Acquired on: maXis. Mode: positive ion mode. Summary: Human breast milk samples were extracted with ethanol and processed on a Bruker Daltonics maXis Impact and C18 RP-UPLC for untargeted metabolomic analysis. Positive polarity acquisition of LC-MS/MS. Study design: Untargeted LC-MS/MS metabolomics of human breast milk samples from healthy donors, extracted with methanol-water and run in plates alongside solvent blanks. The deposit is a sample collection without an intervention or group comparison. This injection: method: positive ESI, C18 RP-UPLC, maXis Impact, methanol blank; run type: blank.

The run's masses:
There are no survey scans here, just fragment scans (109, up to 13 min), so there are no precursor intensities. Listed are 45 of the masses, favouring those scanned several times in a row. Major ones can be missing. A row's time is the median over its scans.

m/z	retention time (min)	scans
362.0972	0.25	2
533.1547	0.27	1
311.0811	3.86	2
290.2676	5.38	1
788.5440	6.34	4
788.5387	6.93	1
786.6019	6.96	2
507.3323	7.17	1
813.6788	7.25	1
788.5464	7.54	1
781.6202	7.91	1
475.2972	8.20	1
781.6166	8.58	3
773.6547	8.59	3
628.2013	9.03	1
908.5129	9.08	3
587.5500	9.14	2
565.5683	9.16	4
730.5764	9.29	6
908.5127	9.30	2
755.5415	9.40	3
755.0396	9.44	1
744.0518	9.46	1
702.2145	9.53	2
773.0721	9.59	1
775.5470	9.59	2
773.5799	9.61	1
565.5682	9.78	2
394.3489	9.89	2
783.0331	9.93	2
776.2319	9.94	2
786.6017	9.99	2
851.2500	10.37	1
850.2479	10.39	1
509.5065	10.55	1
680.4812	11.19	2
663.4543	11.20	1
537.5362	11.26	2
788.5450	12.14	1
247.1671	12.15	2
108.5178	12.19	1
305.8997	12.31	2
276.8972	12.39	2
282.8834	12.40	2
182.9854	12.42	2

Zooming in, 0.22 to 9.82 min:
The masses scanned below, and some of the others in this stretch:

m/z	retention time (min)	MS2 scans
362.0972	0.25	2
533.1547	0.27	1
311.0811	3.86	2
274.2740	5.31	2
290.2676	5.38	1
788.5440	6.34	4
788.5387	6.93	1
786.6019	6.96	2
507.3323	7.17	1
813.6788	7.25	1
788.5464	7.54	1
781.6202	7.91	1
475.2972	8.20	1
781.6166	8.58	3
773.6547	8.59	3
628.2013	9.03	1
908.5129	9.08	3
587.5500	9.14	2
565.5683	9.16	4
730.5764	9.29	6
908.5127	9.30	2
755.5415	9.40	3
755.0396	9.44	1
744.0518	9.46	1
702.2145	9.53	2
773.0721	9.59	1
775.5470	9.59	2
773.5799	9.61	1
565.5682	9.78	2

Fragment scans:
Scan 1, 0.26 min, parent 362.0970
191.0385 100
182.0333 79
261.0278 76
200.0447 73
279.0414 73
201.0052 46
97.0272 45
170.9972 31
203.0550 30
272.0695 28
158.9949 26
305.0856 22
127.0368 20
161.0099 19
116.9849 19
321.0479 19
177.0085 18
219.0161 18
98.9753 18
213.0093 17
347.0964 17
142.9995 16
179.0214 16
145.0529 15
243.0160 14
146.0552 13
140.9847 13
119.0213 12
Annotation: Mass differences fit C6H10O5 to 200.0447, C6H12O6 to 182.0333.

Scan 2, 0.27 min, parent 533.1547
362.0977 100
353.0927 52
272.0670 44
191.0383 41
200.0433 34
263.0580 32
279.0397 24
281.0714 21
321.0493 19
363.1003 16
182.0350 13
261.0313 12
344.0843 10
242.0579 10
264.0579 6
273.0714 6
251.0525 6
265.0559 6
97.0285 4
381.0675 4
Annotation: Formula candidates: C20H29N4O11S+, score 0.16. Mass differences fit C6H12O6 to 353.0927.

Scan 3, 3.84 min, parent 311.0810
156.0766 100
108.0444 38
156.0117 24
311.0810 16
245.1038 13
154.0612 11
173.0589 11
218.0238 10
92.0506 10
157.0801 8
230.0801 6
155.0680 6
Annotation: [M+H]+ of C12H14N4O4S, probably Sulfadimethoxine, COc1cc(NS(=O)(=O)c2ccc(N)cc2)nc(OC)n1. Estimated probability 0.79. Likely class: Benzene and substituted derivatives.
Ranked candidates for C12H14N4O4S [M+H]+:
- Sulfadimethoxine, COc1cc(NS(=O)(=O)c2ccc(N)cc2)nc(OC)n1 0.79
- sulphamoprine, COc1cc(OC)nc(NS(=O)(=O)c2ccc(N)cc2)n1 0.09
- Sulfadoxine, COc1ncnc(NS(=O)(=O)c2ccc(N)cc2)c1OC 0.05
- not listed 0.07
Annotated peaks:
- 311.0810 C12H15N4O4S+ precursor
- 245.1038 C12H13N4O2+ (loss of H2O2S)
- 218.0238 C6H8N3O4S+ (loss of C6H7N)
- 156.0766 C6H10N3O2+
- 156.0117 C6H6NO2S+
- 154.0612 C6H8N3O2+
- 108.0444 C6H6NO+

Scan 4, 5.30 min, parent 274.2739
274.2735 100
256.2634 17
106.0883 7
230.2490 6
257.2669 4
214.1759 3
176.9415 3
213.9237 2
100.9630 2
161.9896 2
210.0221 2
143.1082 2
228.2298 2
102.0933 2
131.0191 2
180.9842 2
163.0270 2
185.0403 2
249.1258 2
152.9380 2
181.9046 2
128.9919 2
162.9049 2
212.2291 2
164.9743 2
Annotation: Composition C16H36NO2+; not identified further.

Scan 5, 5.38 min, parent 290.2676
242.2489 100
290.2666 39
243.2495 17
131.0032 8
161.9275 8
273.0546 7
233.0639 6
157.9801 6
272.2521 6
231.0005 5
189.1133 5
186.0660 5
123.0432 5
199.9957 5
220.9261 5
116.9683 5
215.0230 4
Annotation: Best ion formula, uncertain: C16H36NO3+. This scan alone may not settle the call. Estimated probability 0.88.
Annotated peaks:
- 290.2666 C16H36NO3+ precursor
- 242.2489 C15H32NO+ (loss of CH4O2)

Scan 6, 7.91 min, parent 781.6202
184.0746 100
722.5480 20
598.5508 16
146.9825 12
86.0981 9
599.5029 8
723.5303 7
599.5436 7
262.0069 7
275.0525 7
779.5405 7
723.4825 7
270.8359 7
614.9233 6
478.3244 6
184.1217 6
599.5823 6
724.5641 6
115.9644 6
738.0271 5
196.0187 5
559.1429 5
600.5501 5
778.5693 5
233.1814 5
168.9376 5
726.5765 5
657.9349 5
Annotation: Best ion formula, uncertain: C45H86N2O6P+.

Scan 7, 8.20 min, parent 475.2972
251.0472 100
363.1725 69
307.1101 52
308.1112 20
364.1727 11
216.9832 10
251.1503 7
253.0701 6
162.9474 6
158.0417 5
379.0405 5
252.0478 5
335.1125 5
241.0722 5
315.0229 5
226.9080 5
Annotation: Likely formula C28H43O4P ([M+H]+, ion C28H44O4P+). Estimated probability 0.87. Likely class: Organic phosphoric acids and derivatives.
Annotated peaks:
- 363.1725 C20H28O4P+
- 307.1101 C16H20O4P+
- 251.0472 C12H12O4P+

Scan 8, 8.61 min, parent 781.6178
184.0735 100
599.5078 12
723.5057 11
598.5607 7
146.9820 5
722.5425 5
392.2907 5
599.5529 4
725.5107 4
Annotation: Best ion formula, uncertain: C43H87N2NaO6P+. Estimated probability 0.58.
Annotated peaks:
- 722.5425 C40H78NNaO6P+ (loss of C3H9N)
- 146.9820 C2H5NaO4P+

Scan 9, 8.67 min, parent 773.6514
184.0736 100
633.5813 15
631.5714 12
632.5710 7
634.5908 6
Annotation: Likely the lipid SM 39:1;O2 (C44H89N2O6P, [M+H]+). Estimated probability 0.87.
Annotated peaks:
- 634.5908 C37H81NO4P+
- 632.5710 C37H79NO4P+

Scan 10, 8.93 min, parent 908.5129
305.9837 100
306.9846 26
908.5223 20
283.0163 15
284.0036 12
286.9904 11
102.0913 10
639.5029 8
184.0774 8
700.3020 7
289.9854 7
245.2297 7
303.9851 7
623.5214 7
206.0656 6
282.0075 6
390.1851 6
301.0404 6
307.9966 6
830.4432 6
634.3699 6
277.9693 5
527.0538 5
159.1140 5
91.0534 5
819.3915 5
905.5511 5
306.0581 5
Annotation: Unknown.

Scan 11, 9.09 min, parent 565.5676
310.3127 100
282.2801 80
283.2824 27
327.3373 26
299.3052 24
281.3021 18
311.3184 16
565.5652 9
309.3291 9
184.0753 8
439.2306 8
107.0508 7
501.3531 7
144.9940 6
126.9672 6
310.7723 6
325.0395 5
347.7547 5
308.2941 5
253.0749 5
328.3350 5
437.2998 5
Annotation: Composition C36H73N2O2+; not identified further. This scan alone may not settle the call.

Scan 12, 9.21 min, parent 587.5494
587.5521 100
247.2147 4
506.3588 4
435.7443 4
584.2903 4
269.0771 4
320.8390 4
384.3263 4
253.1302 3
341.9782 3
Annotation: Composition C36H72N2NaO2+; not identified further. Another ion of the same compound would help confirm this.

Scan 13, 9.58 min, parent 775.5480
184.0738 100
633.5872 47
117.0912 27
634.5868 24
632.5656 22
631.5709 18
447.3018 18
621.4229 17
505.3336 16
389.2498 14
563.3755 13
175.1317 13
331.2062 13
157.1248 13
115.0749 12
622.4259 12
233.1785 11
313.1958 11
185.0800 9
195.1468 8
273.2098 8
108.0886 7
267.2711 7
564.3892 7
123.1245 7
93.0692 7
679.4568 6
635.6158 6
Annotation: Unassigned.

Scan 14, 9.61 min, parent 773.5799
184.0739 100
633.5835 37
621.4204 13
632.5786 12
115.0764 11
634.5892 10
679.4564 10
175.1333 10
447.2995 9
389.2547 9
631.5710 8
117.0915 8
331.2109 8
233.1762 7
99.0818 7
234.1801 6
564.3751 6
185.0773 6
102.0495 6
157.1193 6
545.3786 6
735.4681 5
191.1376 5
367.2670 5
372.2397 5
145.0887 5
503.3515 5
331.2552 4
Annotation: Likely formula C42H78NO8P ([M+NH4]+, ion C42H82N2O8P+). Estimated probability 0.74. Likely class: Glycerophospholipids.
Annotated peaks:
- 621.4204 C31H62N2O8P+
- 503.3515 C27H52O6P+
- 447.2995 C22H44N2O5P+
- 175.1333 C9H19O3+
- 117.0915 C6H13O2+

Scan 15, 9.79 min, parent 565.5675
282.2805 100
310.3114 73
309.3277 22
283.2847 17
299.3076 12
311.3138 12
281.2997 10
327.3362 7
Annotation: [M+H]+ of C36H72N2O2; probably N-[2-(hexadecanoylamino)ethyl]octadecanamide, CCCCCCCCCCCCCCCCCC(=O)NCCNC(=O)CCCCCCCCCCCCCCC or a near isomer. Estimated probability 0.73.
Annotated peaks:
- 327.3362 C20H43N2O+
- 310.3114 C20H40NO+
- 309.3277 C20H41N2+
- 282.2805 C18H36NO+

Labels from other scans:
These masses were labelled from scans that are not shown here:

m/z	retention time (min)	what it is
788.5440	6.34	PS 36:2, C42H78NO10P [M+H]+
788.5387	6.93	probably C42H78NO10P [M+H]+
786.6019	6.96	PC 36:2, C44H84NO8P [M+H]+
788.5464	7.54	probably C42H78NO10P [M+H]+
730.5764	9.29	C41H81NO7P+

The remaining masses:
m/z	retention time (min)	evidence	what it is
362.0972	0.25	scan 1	not assigned
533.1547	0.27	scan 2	not assigned
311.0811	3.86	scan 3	likely Sulfadimethoxine, C12H14N4O4S [M+H]+, often an added standard
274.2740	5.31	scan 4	probably C16H36NO2+
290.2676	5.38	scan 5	tentatively C16H36NO3+
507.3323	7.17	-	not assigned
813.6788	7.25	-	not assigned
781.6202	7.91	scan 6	tentatively C45H86N2O6P+
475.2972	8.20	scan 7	probably C28H43O4P [M+H]+
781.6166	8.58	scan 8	tentatively C43H87N2NaO6P+
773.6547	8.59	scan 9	likely SM 39:1;O2, C44H89N2O6P [M+H]+
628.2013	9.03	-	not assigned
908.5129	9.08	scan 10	not assigned
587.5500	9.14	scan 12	probably C36H72N2NaO2+
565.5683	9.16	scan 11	probably C36H73N2O2+
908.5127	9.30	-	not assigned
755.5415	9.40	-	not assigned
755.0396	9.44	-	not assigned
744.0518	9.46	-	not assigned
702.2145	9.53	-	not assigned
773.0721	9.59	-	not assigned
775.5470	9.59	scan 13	not assigned
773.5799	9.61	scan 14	probably C42H78NO8P [M+NH4]+
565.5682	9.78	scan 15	likely N-[2-(hexadecanoylamino)ethyl]octadecanamide or an isomer, C36H72N2O2 [M+H]+, usually a lab contaminant